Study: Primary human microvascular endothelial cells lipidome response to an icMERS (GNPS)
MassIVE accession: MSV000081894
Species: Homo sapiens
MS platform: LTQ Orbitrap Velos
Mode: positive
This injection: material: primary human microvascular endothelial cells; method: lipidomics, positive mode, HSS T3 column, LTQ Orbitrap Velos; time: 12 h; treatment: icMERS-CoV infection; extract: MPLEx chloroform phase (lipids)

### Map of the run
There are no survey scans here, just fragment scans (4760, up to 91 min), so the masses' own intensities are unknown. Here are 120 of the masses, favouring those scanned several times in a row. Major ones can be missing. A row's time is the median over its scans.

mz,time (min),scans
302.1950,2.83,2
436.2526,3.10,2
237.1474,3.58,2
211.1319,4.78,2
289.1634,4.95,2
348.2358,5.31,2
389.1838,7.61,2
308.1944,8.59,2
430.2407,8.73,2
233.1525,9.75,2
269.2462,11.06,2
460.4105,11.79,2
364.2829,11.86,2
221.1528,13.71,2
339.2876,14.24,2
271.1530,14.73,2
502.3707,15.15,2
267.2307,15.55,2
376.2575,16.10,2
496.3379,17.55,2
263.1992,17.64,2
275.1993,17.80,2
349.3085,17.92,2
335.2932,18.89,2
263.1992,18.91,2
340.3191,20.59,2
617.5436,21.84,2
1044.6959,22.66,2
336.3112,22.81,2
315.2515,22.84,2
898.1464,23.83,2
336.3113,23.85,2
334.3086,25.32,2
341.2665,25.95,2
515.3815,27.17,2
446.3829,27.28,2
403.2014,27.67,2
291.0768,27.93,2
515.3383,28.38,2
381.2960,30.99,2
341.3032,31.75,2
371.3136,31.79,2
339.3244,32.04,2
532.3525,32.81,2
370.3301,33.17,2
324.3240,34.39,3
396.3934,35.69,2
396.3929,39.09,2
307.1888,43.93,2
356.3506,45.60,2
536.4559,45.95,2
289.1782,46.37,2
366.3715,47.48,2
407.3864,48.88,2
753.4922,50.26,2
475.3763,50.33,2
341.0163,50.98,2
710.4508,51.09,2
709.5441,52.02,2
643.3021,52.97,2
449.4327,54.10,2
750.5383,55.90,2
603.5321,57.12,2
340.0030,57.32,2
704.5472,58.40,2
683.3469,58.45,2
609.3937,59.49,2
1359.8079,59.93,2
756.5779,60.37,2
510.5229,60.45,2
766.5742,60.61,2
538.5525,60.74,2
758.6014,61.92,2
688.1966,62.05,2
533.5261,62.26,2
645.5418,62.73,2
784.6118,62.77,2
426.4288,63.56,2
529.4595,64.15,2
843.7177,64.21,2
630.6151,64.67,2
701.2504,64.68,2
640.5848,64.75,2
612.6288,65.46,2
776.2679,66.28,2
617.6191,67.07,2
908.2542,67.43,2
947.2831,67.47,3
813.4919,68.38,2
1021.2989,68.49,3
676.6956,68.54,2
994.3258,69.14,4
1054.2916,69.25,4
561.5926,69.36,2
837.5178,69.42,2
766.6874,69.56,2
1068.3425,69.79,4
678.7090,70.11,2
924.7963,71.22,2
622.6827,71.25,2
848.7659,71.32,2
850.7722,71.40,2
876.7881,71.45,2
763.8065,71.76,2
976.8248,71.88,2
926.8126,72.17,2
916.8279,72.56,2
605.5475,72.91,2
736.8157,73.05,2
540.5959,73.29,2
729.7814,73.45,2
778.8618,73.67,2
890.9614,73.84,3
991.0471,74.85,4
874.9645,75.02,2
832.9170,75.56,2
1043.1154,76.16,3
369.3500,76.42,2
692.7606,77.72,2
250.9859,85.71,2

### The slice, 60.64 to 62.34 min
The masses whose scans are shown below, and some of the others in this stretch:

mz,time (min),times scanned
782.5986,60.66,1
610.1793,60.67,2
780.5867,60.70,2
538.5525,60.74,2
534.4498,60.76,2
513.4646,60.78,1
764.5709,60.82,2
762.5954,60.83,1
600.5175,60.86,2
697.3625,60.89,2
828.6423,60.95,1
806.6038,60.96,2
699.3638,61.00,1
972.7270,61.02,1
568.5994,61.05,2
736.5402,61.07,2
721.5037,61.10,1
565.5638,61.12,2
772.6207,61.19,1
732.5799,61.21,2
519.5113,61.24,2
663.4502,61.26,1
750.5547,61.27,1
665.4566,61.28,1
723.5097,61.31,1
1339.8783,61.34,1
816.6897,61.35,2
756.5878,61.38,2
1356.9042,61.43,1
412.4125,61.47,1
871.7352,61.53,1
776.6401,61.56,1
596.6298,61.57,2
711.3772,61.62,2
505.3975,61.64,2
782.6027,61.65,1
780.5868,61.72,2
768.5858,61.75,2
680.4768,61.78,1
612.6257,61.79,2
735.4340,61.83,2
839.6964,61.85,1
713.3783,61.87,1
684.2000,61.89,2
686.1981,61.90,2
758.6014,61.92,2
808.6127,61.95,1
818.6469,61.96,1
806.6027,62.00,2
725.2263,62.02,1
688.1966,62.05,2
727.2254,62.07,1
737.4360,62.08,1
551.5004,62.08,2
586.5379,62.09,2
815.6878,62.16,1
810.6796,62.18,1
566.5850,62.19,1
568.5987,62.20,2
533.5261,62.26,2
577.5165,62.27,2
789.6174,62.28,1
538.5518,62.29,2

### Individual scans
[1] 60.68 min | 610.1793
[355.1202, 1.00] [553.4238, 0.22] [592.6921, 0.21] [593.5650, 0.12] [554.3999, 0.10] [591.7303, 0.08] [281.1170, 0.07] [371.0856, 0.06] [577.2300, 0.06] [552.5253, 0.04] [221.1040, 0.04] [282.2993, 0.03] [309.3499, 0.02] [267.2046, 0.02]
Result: Reads as siloxane background ion. A better scan would help confirm this.

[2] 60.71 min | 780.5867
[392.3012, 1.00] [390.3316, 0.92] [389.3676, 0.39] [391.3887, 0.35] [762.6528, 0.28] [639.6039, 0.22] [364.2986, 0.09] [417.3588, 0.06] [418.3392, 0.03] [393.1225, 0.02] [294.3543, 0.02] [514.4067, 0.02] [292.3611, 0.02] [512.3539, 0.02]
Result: Tentative composition C45H83NO7P+.

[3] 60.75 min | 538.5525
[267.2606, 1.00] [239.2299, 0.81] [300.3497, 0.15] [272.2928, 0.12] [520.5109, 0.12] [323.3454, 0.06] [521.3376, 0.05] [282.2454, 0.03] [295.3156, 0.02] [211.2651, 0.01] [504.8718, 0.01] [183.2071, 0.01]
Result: Ion formula C35H72NO2+; adduct and structure open. A better scan would help confirm this. Some main peaks are unassigned, so the spectrum may be mixed.

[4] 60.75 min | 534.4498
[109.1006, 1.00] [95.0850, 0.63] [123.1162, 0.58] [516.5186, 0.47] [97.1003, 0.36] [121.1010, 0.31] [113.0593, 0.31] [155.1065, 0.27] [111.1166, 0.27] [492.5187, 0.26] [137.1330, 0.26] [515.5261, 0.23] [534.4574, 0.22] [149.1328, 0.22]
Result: Tentative composition C33H60NO4+.
Peak formulas, by exact mass: m/z 95.0850 C7H11+ | m/z 97.1003 C7H13+ | m/z 109.1006 C8H13+ | m/z 111.1166 C8H15+ | m/z 113.0593 C6H9O2+ | m/z 121.1010 C9H13+ | m/z 123.1162 C9H15+ | m/z 137.1330 C10H17+ | m/z 149.1328 C11H17+ | m/z 155.1065 C9H15O2+

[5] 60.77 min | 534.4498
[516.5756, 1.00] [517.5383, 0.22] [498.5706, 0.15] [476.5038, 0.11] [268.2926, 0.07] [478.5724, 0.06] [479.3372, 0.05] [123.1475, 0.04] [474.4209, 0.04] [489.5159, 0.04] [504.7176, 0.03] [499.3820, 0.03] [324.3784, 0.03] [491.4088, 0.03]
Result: Tentative composition C33H60NO4+. A better scan would help confirm this.

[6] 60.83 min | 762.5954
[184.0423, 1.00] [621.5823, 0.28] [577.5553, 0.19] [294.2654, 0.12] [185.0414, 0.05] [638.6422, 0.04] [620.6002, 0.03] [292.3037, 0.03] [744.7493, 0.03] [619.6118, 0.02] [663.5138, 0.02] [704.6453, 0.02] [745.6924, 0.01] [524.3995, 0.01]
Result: Tentative composition C42H85NO8P+. A better scan would help confirm this.
Peak formulas, by exact mass: m/z 577.5553 C38H73O3+ | m/z 621.5823 C40H77O4+

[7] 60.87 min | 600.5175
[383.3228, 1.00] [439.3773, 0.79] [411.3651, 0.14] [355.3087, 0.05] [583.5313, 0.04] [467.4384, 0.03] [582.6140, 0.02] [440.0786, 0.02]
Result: Ion formula C35H70NO6+; adduct and structure open.

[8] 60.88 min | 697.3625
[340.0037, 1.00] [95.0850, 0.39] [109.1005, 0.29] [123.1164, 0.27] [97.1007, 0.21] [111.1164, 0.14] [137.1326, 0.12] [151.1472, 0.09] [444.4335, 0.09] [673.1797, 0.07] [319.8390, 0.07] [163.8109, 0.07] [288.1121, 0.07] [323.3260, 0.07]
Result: Fragments with one fitting formula: 151.1472 C11H19+, 137.1326 C10H17+, 123.1164 C9H15+, 111.1164 C8H15+, 109.1005 C8H13+, 97.1007 C7H13+, 95.0850 C7H11+.

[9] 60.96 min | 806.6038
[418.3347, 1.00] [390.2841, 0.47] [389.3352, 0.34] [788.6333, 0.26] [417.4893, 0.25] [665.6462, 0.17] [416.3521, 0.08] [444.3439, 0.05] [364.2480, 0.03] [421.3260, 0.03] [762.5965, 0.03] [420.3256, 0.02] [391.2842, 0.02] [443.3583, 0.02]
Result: Ion formula C47H85NO7P+; adduct and structure open. A better scan would help confirm this.

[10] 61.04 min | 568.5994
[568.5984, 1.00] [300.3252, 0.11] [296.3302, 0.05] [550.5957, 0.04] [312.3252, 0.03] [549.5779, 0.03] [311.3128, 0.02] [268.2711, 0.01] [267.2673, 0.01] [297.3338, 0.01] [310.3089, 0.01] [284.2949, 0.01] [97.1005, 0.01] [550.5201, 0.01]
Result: Likely formula C37H77NO2 ([M+H]+, ion C37H78NO2+). A better scan would help confirm this.
Peak formulas, by exact mass: m/z 97.1005 C7H13+ | m/z 267.2673 C18H35O+ | m/z 284.2949 C18H38NO+ | m/z 296.3302 C20H42N+ | m/z 300.3252 C19H42NO+ | m/z 310.3089 C20H40NO+ | m/z 312.3252 C20H42NO+ | m/z 568.5984 C37H78NO2+ precursor
Chance of each structure for C37H77NO2 [M+H]+: 1-[2-hydroxyoctadecyl(methyl)amino]octadecan-2-ol, CCCCCCCCCCCCCCCCC(O)CN(C)CC(O)CCCCCCCCCCCCCCCC: 34% | CCCCCCCCCCCCCCCCCC[N+](C)([O-])CC(O)CCCCCCCCCCCCCCCC (in silico): 5% | other: 61%

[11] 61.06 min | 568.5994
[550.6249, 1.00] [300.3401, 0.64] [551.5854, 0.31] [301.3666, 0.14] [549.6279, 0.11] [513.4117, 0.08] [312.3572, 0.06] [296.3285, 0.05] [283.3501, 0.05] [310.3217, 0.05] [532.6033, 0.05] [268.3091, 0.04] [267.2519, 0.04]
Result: Tentative composition C37H78NO2+. A better scan would help confirm this.

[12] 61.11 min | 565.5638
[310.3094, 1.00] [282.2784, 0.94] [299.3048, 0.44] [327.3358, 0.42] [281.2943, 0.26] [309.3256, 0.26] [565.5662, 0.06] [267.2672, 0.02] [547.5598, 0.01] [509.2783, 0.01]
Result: [M+H]+ of C36H72N2O2; probably N-[2-(hexadecanoylamino)ethyl]octadecanamide, CCCCCCCCCCCCCCCCCC(=O)NCCNC(=O)CCCCCCCCCCCCCCC or a near isomer. Class: Fatty Acyls.
Peak formulas, by exact mass: m/z 281.2943 C18H37N2+ | m/z 282.2784 C18H36NO+ | m/z 299.3048 C18H39N2O+ | m/z 309.3256 C20H41N2+ | m/z 310.3094 C20H40NO+ | m/z 327.3358 C20H43N2O+ | m/z 565.5662 C36H73N2O2+ precursor

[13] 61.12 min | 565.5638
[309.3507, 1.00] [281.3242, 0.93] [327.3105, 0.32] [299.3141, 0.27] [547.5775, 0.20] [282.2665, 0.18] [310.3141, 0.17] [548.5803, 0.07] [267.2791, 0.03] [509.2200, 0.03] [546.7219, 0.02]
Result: Ion formula C36H73N2O2+; adduct and structure open. A better scan would help confirm this.

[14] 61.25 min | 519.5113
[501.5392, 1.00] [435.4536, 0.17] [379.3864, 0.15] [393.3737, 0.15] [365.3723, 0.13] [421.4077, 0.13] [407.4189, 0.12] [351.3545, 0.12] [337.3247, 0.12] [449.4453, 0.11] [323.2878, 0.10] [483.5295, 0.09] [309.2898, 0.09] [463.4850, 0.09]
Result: Tentative composition C35H67O2+. A better scan would help confirm this. Some main peaks are unassigned, so the spectrum may be mixed.

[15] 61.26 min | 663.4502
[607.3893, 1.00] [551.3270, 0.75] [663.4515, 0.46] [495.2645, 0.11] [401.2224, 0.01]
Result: Likely Tris(2,4-di-tert-butylphenyl)phosphate, CC(C)(C)c1ccc(OP(=O)(Oc2ccc(C(C)(C)C)cc2C(C)(C)C)Oc2ccc(C(C)(C)C)cc2C(C)(C)C)c(C(C)(C)C)c1 (C42H63O4P, [M+H]+). Class: Organic phosphoric acids and derivatives.
Peak formulas, by exact mass: m/z 495.2645 C30H40O4P+ | m/z 551.3270 C34H48O4P+ | m/z 607.3893 C38H56O4P+ loss of C4H8 | m/z 663.4515 C42H64O4P+ precursor
Chance of each structure for C42H63O4P [M+H]+: Tris(2,4-di-tert-butylphenyl)phosphate, CC(C)(C)c1ccc(OP(=O)(Oc2ccc(C(C)(C)C)cc2C(C)(C)C)Oc2ccc(C(C)(C)C)cc2C(C)(C)C)c(C(C)(C)C)c1: 78% | other: 22%

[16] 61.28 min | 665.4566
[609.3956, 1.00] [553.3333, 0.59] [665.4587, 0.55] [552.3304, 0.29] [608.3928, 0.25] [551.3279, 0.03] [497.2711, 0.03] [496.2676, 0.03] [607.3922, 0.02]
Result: Tentative composition C42H64O4P+. What was isolated is the M+2 isotope of that ion.

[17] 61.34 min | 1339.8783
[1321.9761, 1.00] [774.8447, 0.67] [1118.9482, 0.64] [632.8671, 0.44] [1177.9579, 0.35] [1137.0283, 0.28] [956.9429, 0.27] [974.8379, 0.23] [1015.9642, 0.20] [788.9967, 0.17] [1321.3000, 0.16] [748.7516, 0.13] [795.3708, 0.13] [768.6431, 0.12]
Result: Tentative composition C68H127N2O23+. Another ion of the same compound would help confirm this. Some main peaks are unassigned, so the spectrum may be mixed.

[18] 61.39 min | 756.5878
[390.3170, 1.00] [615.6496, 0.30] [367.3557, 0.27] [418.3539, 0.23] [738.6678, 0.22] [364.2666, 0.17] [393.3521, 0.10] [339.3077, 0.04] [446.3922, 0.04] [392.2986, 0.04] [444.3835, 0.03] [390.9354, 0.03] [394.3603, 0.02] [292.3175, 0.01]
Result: Ion formula C43H83NO7P+; adduct and structure open. A better scan would help confirm this.

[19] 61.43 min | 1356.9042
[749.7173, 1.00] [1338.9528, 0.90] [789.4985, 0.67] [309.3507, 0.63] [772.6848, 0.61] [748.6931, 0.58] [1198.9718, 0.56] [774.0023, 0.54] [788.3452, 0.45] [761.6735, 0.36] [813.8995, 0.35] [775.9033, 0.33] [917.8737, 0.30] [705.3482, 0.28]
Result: Tentative composition C68H130N3O23+. Another ion of the same compound would help confirm this. Some main peaks are unassigned, so the spectrum may be mixed.

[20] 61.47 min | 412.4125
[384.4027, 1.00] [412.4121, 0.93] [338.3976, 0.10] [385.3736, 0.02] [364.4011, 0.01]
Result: Ion formula C26H54NO2+; adduct and structure open. A better scan would help confirm this.

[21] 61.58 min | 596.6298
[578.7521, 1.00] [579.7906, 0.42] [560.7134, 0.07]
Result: Tentative composition C39H82NO2+. A better scan would help confirm this.

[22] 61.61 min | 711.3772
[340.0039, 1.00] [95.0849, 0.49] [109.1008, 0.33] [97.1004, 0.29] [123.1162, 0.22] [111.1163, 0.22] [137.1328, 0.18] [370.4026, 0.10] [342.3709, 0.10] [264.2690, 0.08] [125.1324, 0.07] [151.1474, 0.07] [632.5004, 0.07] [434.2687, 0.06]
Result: Fragments with one fitting formula: 151.1474 C11H19+, 137.1328 C10H17+, 125.1324 C9H17+, 123.1162 C9H15+, 111.1163 C8H15+, 109.1008 C8H13+, 97.1004 C7H13+, 95.0849 C7H11+.

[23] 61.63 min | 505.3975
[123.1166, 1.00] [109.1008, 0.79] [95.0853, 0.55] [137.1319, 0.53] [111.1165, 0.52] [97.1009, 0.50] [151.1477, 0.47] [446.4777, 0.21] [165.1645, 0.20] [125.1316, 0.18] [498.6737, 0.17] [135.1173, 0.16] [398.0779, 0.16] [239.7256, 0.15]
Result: Fragments with one fitting formula: 151.1477 C11H19+, 137.1319 C10H17+, 125.1316 C9H17+, 123.1166 C9H15+, 111.1165 C8H15+, 109.1008 C8H13+, 97.1009 C7H13+, 95.0853 C7H11+.

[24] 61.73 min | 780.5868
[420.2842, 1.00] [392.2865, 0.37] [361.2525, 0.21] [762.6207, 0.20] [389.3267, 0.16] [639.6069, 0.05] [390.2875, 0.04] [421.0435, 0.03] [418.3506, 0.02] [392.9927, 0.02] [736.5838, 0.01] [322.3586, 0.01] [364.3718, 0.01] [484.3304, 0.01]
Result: Tentative composition C45H83NO7P+.
Peak formulas, by exact mass: m/z 361.2525 C26H33O+ | m/z 420.2842 C21H43NO5P+ | m/z 639.6069 C44H79O2+

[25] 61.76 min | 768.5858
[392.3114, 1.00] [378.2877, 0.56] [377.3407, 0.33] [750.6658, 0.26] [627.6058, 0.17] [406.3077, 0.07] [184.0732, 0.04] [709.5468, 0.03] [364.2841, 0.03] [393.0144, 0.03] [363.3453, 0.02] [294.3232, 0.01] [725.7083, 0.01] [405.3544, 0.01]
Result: Ion formula C44H83NO7P+; adduct and structure open. A better scan would help confirm this.

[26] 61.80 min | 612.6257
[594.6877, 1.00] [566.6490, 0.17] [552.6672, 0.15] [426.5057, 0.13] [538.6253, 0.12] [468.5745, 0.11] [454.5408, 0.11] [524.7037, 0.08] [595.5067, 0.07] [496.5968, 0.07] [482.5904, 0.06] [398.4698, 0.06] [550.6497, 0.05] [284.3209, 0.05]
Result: Reads as inorganic or metal-containing ion.

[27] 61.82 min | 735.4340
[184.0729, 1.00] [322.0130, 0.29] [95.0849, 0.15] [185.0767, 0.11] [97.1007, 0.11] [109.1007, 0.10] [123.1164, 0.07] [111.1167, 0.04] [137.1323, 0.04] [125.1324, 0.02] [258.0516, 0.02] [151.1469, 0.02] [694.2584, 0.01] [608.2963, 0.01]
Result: Fragments with one fitting formula: 123.1164 C9H15+, 109.1007 C8H13+, 97.1007 C7H13+, 95.0849 C7H11+.

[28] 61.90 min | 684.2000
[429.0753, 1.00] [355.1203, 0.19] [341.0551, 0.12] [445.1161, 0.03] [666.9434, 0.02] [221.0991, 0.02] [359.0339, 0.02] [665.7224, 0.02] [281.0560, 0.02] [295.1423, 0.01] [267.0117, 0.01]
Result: Reads as siloxane background ion. A better scan would help confirm this.

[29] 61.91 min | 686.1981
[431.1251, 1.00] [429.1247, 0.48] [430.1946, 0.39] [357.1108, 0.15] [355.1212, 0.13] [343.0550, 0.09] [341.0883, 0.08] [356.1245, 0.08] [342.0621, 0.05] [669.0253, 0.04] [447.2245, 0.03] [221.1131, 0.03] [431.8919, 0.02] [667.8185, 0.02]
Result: Reads as siloxane background ion. A better scan would help confirm this.

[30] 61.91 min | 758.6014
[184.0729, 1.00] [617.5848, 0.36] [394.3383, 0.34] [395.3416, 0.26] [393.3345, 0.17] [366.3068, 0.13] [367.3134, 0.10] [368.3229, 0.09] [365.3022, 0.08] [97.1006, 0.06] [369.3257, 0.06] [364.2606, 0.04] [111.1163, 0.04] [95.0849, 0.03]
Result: Tentative composition C43H85NO7P+. Class: Glycerophospholipids.
Peak formulas, by exact mass: m/z 97.1006 C7H13+ | m/z 184.0729 C5H15NO4P+ | m/z 365.3022 C23H41O3+ | m/z 393.3345 C25H45O3+ | m/z 617.5848 C41H77O3+

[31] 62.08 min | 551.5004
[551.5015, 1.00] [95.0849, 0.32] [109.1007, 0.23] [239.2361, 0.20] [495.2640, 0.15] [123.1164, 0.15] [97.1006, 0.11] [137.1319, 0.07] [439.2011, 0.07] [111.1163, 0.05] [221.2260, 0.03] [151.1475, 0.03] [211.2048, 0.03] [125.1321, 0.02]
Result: Ion formula C35H67O4+; adduct and structure open. Class: Glycerolipids.
Peak formulas, by exact mass: m/z 95.0849 C7H11+ | m/z 97.1006 C7H13+ | m/z 109.1007 C8H13+ | m/z 111.1163 C8H15+ | m/z 123.1164 C9H15+ | m/z 125.1321 C9H17+ | m/z 137.1319 C10H17+ | m/z 151.1475 C11H19+ | m/z 211.2048 C14H27O+ | m/z 221.2260 C16H29+ | m/z 239.2361 C16H31O+ | m/z 551.5015 C35H67O4+ precursor

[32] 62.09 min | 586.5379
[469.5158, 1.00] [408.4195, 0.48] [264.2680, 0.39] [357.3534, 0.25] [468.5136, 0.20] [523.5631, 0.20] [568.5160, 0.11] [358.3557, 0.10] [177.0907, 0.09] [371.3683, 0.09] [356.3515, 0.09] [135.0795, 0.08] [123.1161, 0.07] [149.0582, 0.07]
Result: Tentative composition C35H72NO5+.

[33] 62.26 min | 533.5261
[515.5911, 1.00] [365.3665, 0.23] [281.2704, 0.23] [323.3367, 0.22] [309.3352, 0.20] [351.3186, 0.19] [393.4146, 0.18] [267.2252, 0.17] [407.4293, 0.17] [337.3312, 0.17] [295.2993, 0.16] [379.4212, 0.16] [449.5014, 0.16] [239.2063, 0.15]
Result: Ion formula C36H69O2+; adduct and structure open. A better scan would help confirm this. Some main peaks are unassigned, so the spectrum may be mixed.

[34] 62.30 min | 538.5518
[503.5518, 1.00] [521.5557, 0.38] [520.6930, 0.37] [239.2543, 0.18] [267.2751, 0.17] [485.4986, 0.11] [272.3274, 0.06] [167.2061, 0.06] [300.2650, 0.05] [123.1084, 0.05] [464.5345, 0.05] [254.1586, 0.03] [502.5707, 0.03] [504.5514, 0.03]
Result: Ion formula C35H72NO2+; adduct and structure open. A better scan would help confirm this.

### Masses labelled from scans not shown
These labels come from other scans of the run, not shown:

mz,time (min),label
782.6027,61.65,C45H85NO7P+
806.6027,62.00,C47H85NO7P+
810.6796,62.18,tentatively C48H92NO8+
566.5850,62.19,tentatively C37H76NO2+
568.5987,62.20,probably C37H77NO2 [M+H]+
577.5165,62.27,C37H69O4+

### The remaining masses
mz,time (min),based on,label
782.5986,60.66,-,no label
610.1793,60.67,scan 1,probably a siloxane background ion
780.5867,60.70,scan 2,tentatively C45H83NO7P+
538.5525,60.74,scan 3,probably C35H72NO2+ (the spectrum may be mixed)
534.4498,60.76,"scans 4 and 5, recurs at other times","tentatively C33H60NO4+ (perhaps background, or a peak's tail)"
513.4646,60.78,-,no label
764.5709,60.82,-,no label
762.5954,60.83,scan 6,tentatively C42H85NO8P+
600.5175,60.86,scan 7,probably C35H70NO6+
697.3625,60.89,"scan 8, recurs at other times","no label (perhaps background, or a peak's tail)"
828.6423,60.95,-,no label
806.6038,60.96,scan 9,probably C47H85NO7P+
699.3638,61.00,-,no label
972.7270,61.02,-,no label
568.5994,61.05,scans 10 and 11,probably C37H77NO2 [M+H]+
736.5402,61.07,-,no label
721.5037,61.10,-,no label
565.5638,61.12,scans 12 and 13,"likely N-[2-(hexadecanoylamino)ethyl]octadecanamide or an isomer, C36H72N2O2 [M+H]+, usually a lab contaminant"
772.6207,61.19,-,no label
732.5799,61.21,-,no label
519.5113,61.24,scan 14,tentatively C35H67O2+ (the spectrum may be mixed)
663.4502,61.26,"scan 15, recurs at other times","likely Tris(2,4-di-tert-butylphenyl)phosphate, C42H63O4P [M+H]+, usually a lab contaminant (perhaps background, or a peak's tail)"
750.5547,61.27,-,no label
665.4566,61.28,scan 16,perhaps an isotope peak of C42H64O4P+
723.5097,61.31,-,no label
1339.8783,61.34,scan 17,tentatively C68H127N2O23+ (the spectrum may be mixed)
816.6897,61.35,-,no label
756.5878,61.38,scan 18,probably C43H83NO7P+
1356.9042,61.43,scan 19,tentatively C68H130N3O23+ (the spectrum may be mixed)
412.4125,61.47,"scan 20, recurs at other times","probably C26H54NO2+ (perhaps background, or a peak's tail)"
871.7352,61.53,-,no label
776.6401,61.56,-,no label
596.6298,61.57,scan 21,tentatively C39H82NO2+
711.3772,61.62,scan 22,no label
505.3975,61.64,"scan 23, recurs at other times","no label (perhaps background, or a peak's tail)"
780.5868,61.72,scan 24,tentatively C45H83NO7P+
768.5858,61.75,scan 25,probably C44H83NO7P+
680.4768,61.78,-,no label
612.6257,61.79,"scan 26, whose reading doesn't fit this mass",no label
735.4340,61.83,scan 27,no label
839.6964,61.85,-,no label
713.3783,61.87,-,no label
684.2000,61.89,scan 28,probably a siloxane background ion
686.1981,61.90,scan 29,probably a siloxane background ion
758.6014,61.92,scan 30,tentatively C43H85NO7P+
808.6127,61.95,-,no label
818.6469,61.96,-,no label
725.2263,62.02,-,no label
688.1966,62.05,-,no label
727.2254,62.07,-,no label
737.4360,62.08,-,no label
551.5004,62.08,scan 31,C35H67O4+
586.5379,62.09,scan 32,tentatively C35H72NO5+
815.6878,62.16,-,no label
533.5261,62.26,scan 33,probably C36H69O2+ (the spectrum may be mixed)
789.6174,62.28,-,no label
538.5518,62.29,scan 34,probably C35H72NO2+